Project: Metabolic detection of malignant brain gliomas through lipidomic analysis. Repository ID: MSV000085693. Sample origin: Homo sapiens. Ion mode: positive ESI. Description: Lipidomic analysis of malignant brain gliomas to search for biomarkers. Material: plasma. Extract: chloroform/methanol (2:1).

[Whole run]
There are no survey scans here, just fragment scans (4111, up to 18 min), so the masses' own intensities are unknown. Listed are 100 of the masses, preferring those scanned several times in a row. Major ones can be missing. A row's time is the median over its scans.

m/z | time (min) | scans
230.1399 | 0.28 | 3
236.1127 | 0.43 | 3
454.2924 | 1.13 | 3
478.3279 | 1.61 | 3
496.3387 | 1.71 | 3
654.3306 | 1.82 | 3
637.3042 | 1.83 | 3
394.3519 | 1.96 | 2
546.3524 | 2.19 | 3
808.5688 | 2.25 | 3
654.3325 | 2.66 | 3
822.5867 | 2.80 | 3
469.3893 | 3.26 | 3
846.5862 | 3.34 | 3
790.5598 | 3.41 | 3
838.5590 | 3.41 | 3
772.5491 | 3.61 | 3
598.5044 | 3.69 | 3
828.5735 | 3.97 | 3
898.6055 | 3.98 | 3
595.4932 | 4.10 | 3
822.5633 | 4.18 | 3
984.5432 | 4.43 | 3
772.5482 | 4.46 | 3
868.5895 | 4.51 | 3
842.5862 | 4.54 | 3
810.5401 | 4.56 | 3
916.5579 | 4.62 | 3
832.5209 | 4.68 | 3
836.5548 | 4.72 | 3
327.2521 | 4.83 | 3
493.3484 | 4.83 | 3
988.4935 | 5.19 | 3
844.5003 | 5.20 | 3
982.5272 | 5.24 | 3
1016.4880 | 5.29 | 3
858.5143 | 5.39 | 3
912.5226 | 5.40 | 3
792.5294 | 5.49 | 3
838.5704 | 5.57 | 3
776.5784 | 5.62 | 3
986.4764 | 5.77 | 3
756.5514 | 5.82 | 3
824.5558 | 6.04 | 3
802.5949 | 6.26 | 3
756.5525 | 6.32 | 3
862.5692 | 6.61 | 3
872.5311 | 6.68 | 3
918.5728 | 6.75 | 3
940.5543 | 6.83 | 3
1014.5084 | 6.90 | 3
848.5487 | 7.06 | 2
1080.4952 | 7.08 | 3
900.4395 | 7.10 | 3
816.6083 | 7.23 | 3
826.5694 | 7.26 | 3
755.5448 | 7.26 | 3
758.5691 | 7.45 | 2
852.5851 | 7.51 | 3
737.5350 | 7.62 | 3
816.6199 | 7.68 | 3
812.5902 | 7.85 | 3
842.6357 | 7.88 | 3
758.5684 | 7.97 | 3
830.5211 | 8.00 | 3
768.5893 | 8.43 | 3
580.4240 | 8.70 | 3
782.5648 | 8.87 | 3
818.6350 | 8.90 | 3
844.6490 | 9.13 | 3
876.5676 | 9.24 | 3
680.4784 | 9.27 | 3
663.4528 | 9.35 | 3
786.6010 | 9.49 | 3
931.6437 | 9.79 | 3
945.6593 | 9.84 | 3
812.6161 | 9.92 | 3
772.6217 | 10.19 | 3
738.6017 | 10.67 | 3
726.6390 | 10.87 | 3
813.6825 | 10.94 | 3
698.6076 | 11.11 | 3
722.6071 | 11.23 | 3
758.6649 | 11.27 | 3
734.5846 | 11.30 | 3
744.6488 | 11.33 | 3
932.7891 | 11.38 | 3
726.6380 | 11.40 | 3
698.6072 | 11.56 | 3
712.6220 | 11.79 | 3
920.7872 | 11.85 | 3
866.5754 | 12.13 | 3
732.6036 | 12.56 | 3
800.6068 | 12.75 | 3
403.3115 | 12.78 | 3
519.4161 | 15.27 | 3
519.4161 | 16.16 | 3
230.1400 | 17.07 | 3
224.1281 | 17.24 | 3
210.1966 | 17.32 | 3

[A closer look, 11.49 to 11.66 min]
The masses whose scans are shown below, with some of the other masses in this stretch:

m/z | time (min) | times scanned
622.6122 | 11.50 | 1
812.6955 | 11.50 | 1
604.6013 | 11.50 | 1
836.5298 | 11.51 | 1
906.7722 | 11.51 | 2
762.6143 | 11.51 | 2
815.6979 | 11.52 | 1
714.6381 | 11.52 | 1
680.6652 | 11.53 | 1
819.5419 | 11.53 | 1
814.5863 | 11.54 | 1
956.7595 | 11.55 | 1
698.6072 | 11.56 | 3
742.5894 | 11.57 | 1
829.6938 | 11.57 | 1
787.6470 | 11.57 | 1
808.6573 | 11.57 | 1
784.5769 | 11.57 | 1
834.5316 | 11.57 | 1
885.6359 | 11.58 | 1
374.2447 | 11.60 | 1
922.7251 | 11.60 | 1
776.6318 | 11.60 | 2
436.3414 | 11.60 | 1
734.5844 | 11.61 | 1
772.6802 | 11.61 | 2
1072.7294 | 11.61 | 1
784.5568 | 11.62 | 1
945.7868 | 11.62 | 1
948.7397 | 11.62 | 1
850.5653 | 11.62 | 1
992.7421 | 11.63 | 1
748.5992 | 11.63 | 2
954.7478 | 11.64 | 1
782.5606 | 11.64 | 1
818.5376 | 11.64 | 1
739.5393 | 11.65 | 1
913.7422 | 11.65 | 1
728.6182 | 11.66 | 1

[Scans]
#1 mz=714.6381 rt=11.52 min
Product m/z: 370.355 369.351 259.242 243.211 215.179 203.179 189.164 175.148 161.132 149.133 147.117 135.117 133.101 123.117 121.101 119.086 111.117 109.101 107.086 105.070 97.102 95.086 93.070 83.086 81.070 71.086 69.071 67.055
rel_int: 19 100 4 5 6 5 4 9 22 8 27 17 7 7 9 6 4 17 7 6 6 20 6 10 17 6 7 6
Ion formula probably C46H84NO4+. (p = 0.76).
Annotated peaks: 369.351: C27H45+ | 243.211: C18H27+ | 215.179: C16H23+ | 203.179: C15H23+ | 189.164: C14H21+ | 175.148: C13H19+ | 161.132: C12H17+ | 149.133: C11H17+ | 147.117: C11H15+ | 135.117: C10H15+ | 133.101: C10H13+ | 123.117: C9H15+ | 121.101: C9H13+ | 119.086: C9H11+ | 109.101: C8H13+ | 107.086: C8H11+ | 105.070: C8H9+ | 97.102: C7H13+ | 95.086: C7H11+ | 93.070: C7H9+ | 83.086: C6H11+ | 81.070: C6H9+ | 71.086: C5H11+ | 69.071: C5H9+ | 67.055: C5H7+

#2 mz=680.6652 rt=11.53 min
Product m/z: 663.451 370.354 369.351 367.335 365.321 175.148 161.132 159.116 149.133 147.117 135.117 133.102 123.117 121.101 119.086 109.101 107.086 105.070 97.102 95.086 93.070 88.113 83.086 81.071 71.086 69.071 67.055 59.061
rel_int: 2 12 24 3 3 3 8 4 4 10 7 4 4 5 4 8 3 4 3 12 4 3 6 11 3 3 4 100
Formula candidates: C42H86N3O3+ 0.33. Small ions: 135.117 C10H15+, 109.101 C8H13+, 95.086 C7H11+, 83.086 C6H11+, 81.071 C6H9+, 59.061 C2H7N2+.

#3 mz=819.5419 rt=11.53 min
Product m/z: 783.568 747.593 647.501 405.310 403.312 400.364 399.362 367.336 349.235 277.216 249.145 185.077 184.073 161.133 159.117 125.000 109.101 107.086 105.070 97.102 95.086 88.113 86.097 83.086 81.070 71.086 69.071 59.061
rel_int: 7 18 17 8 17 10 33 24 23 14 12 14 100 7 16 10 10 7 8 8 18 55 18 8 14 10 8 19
Small ions: 161.133 C12H17+, 109.101 C8H13+, 107.086 C8H11+, 105.070 C8H9+, 97.102 C7H13+, 95.086 C7H11+, 88.113 C5H14N+, 86.097 C5H12N+, 83.086 C6H11+, 81.070 C6H9+, 71.086 C5H11+, 69.071 C5H9+, 59.061 C2H7N2+.

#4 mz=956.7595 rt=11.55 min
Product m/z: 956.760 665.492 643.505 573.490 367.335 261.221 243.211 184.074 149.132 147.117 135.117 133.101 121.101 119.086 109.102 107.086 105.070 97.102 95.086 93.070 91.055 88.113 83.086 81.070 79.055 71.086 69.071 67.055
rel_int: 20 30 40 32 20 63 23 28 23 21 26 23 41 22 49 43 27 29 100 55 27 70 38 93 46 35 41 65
Ion formula probably C56H103NNaO9+. Another ion of the same compound would help confirm this. (p = 0.57).
Annotated peaks: 956.760: C56H103NNaO9+ precursor | 665.492: C38H67NO8+• | 149.132: C11H17+ | 147.117: C11H15+ | 135.117: C10H15+ | 133.101: C10H13+ | 121.101: C9H13+ | 119.086: C9H11+ | 109.102: C8H13+ | 107.086: C8H11+ | 105.070: C8H9+ | 97.102: C7H13+ | 95.086: C7H11+ | 93.070: C7H9+ | 91.055: C7H7+ | 88.113: C5H14N+ | 83.086: C6H11+ | 81.070: C6H9+ | 79.055: C6H7+ | 71.086: C5H11+ | 69.071: C5H9+ | 67.055: C5H7+

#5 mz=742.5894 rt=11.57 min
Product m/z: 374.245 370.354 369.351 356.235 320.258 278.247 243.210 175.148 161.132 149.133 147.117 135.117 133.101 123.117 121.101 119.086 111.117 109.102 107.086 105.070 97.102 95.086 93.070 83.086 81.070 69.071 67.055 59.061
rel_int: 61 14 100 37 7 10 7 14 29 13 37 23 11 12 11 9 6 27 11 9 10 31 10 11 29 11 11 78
Small ions: 149.133 C11H17+, 135.117 C10H15+, 133.101 C10H13+, 123.117 C9H15+, 121.101 C9H13+, 119.086 C9H11+, 111.117 C8H15+, 109.102 C8H13+, 107.086 C8H11+, 105.070 C8H9+, 97.102 C7H13+, 95.086 C7H11+, 93.070 C7H9+, 83.086 C6H11+, 81.070 C6H9+, 69.071 C5H9+, 67.055 C5H7+, 59.061 C2H7N2+.

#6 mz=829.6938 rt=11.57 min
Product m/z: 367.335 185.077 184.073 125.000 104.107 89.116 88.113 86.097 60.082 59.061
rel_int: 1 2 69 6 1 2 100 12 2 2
Small ions: 88.113 C5H14N+, 86.097 C5H12N+.

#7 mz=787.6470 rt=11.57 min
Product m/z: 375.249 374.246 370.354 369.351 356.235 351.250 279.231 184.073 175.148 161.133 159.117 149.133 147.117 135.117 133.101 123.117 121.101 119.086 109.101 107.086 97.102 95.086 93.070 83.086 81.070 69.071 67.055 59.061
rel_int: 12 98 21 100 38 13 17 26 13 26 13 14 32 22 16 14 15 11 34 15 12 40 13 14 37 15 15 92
Small ions: 161.133 C12H17+, 149.133 C11H17+, 135.117 C10H15+, 123.117 C9H15+, 121.101 C9H13+, 119.086 C9H11+, 109.101 C8H13+, 107.086 C8H11+, 97.102 C7H13+, 95.086 C7H11+, 93.070 C7H9+, 83.086 C6H11+, 81.070 C6H9+, 69.071 C5H9+, 67.055 C5H7+, 59.061 C2H7N2+.

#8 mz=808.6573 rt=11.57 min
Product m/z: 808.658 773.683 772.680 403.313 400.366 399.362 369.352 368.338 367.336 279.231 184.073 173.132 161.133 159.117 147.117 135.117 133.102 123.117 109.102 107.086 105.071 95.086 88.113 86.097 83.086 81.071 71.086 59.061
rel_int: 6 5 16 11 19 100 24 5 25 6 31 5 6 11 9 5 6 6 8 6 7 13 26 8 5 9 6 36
Neutral losses: HCl to 772.680. Small ions: 161.133 C12H17+, 147.117 C11H15+, 133.102 C10H13+, 123.117 C9H15+, 109.102 C8H13+, 107.086 C8H11+, 105.071 C8H9+, 95.086 C7H11+, 88.113 C5H14N+, 86.097 C5H12N+, 83.086 C6H11+, 81.071 C6H9+, 71.086 C5H11+, 59.061 C2H7N2+.

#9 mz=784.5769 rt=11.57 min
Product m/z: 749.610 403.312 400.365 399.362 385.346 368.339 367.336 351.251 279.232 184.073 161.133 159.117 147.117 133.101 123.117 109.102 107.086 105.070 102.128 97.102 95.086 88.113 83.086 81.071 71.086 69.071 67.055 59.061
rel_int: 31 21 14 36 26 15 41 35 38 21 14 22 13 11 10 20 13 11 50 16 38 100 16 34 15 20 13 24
Small ions: 161.133 C12H17+, 159.117 C12H15+, 133.101 C10H13+, 123.117 C9H15+, 109.102 C8H13+, 107.086 C8H11+, 105.070 C8H9+, 102.128 C6H16N+, 97.102 C7H13+, 95.086 C7H11+, 88.113 C5H14N+, 83.086 C6H11+, 81.071 C6H9+, 71.086 C5H11+, 69.071 C5H9+, 67.055 C5H7+, 59.061 C2H7N2+.

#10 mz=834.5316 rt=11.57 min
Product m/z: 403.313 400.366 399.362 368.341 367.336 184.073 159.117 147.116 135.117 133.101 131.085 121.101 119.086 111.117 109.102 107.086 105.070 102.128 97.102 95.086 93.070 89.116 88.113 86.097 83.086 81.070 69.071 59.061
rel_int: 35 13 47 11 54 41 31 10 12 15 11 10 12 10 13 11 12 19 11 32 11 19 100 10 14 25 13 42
Small ions: 133.101 C10H13+, 121.101 C9H13+, 119.086 C9H11+, 111.117 C8H15+, 109.102 C8H13+, 107.086 C8H11+, 105.070 C8H9+, 102.128 C6H16N+, 97.102 C7H13+, 95.086 C7H11+, 93.070 C7H9+, 88.113 C5H14N+, 86.097 C5H12N+, 83.086 C6H11+, 81.070 C6H9+, 69.071 C5H9+, 59.061 C2H7N2+.

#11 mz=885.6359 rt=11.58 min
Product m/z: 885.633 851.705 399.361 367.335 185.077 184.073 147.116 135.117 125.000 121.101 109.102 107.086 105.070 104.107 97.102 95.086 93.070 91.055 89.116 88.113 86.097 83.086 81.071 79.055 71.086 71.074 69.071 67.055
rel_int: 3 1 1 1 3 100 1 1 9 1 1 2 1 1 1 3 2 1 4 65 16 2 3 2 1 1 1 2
Small ions: 88.113 C5H14N+, 86.097 C5H12N+.

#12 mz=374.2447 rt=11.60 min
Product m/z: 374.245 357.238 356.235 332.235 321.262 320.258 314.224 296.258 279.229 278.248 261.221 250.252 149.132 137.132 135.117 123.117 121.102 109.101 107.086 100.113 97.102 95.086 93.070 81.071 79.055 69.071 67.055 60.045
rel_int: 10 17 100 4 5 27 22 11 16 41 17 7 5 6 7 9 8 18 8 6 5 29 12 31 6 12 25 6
Formula candidates: C19H37NO4P+ 0.60; C20H37ClNO3+ 0.11. The first would be C19H36NO4P as [M+H]+. If C19H37NO4P+: fragments: 356.235 C19H35NO3P+, 332.235 C17H35NO3P+, 278.248 C18H32NO+, 261.221 C18H29O+, 250.252 C17H32N+, 149.132 C11H17+, 137.132 C10H17+, 135.117 C10H15+, 123.117 C9H15+, 121.102 C9H13+, 109.101 C8H13+, 107.086 C8H11+, 100.113 C6H14N+, 97.102 C7H13+, 95.086 C7H11+, 93.070 C7H9+, 81.071 C6H9+, 79.055 C6H7+, 69.071 C5H9+, 67.055 C5H7+, 60.045 C2H6NO+. Neutral losses: H2O to 356.235, C2H4O2 to 314.224.

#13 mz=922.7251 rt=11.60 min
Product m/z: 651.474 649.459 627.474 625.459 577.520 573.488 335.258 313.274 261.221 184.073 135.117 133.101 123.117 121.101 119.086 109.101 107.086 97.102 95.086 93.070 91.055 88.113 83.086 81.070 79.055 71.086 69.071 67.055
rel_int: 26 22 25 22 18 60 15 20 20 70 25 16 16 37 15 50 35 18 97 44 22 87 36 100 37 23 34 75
Level 3: PC 46:4 | C54H100NO8P | [M+H]+.
Annotated peaks: 651.474: C38H68O6P+ | 649.459: C38H66O6P+ | 627.474: C36H68O6P+ | 625.459: C36H66O6P+ | 577.520: C37H69O4+ | 573.488: C37H65O4+ | 335.258: C21H35O3+ | 313.274: C19H37O3+ | 261.221: C18H29O+ | 135.117: C10H15+ | 133.101: C10H13+ | 123.117: C9H15+ | 121.101: C9H13+ | 119.086: C9H11+ | 109.101: C8H13+ | 107.086: C8H11+ | 97.102: C7H13+ | 95.086: C7H11+ | 93.070: C7H9+ | 91.055: C7H7+ | 88.113: C5H14N+ | 83.086: C6H11+ | 81.070: C6H9+ | 79.055: C6H7+ | 71.086: C5H11+ | 69.071: C5H9+ | 67.055: C5H7+

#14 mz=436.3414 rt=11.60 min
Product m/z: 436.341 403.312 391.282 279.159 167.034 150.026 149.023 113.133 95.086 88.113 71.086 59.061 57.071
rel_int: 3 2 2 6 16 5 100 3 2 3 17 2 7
C26H46NO4+; most likely C26H42O4 as [M+NH4]+. No structure assigned. (p = 0.92). Class: Benzene and substituted derivatives.
Possible structures for C26H42O4 [M+NH4]+ (probability): Dinonyl phthalate, CCCCCCCCCOC(=O)c1ccccc1C(=O)OCCCCCCCCC (0.11) | Octyl decyl phthalate, CCCCCCCCCCOC(=O)c1ccccc1C(=O)OCCCCCCCC (0.05) | 1-O-heptyl 2-O-undecyl benzene-1,2-dicarboxylate, CCCCCCCCCCCOC(=O)c1ccccc1C(=O)OCCCCCCC (0.04) | bis(2-ethylheptyl) benzene-1,2-dicarboxylate, CCCCCC(CC)COC(=O)c1ccccc1C(=O)OCC(CC)CCCCC (0.03) | other (0.77)
Annotated peaks: 436.341: C26H46NO4+ precursor | 279.159: C16H23O4+ | 167.034: C8H7O4+ | 149.023: C8H5O3+ | 71.086: C5H11+ | 57.071: C4H9+

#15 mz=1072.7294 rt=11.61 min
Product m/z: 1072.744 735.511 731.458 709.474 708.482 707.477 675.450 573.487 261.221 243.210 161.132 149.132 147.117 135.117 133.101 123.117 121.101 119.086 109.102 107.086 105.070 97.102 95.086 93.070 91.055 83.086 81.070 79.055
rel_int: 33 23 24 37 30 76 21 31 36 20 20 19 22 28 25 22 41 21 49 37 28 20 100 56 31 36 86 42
Small ions: 135.117 C10H15+, 133.101 C10H13+, 123.117 C9H15+, 121.101 C9H13+, 119.086 C9H11+, 109.102 C8H13+, 107.086 C8H11+, 105.070 C8H9+, 97.102 C7H13+, 95.086 C7H11+, 93.070 C7H9+, 91.055 C7H7+, 83.086 C6H11+, 81.070 C6H9+, 79.055 C6H7+. Possible markers: 91.055 (benzyl or tropylium).

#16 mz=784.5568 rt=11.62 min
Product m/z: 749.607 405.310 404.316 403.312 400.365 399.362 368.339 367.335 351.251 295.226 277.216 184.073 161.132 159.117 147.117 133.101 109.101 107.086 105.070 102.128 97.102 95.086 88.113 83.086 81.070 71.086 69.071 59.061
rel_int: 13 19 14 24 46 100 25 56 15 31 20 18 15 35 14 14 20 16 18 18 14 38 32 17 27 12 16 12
Small ions: 133.101 C10H13+, 109.101 C8H13+, 107.086 C8H11+, 105.070 C8H9+, 102.128 C6H16N+, 97.102 C7H13+, 95.086 C7H11+, 88.113 C5H14N+, 83.086 C6H11+, 81.070 C6H9+, 71.086 C5H11+, 69.071 C5H9+, 59.061 C2H7N2+.

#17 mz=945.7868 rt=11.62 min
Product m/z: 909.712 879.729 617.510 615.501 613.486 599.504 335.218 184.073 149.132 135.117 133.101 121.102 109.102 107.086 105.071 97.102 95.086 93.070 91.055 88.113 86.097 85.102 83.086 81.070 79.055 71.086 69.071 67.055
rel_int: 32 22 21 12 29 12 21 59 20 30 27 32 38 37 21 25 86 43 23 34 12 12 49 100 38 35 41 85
Small ions: 135.117 C10H15+, 133.101 C10H13+, 121.102 C9H13+, 109.102 C8H13+, 107.086 C8H11+, 105.071 C8H9+, 97.102 C7H13+, 95.086 C7H11+, 93.070 C7H9+, 91.055 C7H7+, 88.113 C5H14N+, 86.097 C5H12N+, 85.102 C6H13+, 83.086 C6H11+, 81.070 C6H9+, 79.055 C6H7+, 71.086 C5H11+, 69.071 C5H9+, 67.055 C5H7+. Possible markers: 91.055 (benzyl or tropylium).

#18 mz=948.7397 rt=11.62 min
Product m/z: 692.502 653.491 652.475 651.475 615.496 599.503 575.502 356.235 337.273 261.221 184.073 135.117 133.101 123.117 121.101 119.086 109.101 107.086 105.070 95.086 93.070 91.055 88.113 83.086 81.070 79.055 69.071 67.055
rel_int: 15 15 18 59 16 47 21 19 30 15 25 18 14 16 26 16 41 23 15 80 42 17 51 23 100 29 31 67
Small ions: 135.117 C10H15+, 133.101 C10H13+, 123.117 C9H15+, 121.101 C9H13+, 119.086 C9H11+, 109.101 C8H13+, 107.086 C8H11+, 105.070 C8H9+, 95.086 C7H11+, 93.070 C7H9+, 91.055 C7H7+, 88.113 C5H14N+, 83.086 C6H11+, 81.070 C6H9+, 79.055 C6H7+, 69.071 C5H9+, 67.055 C5H7+. Possible markers: 91.055 (benzyl or tropylium).

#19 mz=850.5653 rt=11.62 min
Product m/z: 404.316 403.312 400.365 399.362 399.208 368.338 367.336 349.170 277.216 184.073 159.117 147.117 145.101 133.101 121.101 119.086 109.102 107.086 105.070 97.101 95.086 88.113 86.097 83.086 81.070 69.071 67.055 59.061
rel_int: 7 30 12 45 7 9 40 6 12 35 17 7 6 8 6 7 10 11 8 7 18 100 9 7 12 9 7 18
Small ions: 147.117 C11H15+, 133.101 C10H13+, 121.101 C9H13+, 119.086 C9H11+, 109.102 C8H13+, 107.086 C8H11+, 105.070 C8H9+, 97.101 C7H13+, 95.086 C7H11+, 88.113 C5H14N+, 86.097 C5H12N+, 83.086 C6H11+, 81.070 C6H9+, 69.071 C5H9+, 67.055 C5H7+, 59.061 C2H7N2+.

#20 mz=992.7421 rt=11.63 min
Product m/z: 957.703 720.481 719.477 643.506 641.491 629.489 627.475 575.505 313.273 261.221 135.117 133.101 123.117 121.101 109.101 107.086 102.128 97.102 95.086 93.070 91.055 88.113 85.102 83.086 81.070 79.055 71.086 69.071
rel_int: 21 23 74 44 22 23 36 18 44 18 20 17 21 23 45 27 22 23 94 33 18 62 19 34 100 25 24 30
Small ions: 135.117 C10H15+, 133.101 C10H13+, 123.117 C9H15+, 121.101 C9H13+, 109.101 C8H13+, 107.086 C8H11+, 102.128 C6H16N+, 97.102 C7H13+, 95.086 C7H11+, 93.070 C7H9+, 91.055 C7H7+, 88.113 C5H14N+, 85.102 C6H13+, 83.086 C6H11+, 81.070 C6H9+, 79.055 C6H7+, 71.086 C5H11+, 69.071 C5H9+. Possible markers: 91.055 (benzyl or tropylium).

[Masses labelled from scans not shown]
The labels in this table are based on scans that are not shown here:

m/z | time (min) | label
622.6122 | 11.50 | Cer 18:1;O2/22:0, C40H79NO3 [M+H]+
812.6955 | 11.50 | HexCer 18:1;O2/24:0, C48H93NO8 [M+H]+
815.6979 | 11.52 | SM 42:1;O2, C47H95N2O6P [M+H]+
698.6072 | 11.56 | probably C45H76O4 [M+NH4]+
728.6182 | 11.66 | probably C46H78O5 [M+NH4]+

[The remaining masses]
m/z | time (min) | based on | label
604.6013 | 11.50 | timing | probably [M+H-H2O]+ of the molecule that gives 622.6122 (Cer 18:1;O2/22:0)
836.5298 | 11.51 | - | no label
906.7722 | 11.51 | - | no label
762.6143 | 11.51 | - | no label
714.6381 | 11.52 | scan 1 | tentatively C46H84NO4+
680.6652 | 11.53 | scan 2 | no label
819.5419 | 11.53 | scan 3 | no label
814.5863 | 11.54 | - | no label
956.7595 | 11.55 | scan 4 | tentatively C56H103NNaO9+
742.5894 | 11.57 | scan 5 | no label
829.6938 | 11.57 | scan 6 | no label
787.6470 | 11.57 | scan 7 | no label
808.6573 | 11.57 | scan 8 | no label
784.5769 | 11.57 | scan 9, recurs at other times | no label (perhaps background, or a peak's tail)
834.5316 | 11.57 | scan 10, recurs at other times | no label (perhaps background, or a peak's tail)
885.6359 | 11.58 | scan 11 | no label
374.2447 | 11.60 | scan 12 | no label
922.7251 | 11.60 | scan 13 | PC 46:4, C54H100NO8P [M+H]+
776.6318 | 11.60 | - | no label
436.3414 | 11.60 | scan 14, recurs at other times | probably C26H42O4 [M+NH4]+ (perhaps background, or a peak's tail)
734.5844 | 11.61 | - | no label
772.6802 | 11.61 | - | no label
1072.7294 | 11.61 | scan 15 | no label
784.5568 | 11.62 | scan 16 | no label
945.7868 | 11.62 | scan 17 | no label
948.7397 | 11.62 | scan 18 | no label
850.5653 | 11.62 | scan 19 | no label
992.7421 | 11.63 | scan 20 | no label
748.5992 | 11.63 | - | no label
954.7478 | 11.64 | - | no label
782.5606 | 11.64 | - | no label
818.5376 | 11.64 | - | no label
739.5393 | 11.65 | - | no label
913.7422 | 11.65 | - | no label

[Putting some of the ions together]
- At 11.50 min, 2 masses probably come from one molecule, Cer 18:1;O2/22:0 (C40H79NO3): 622.6122 [M+H]+ and 604.6013 [M+H-H2O]+.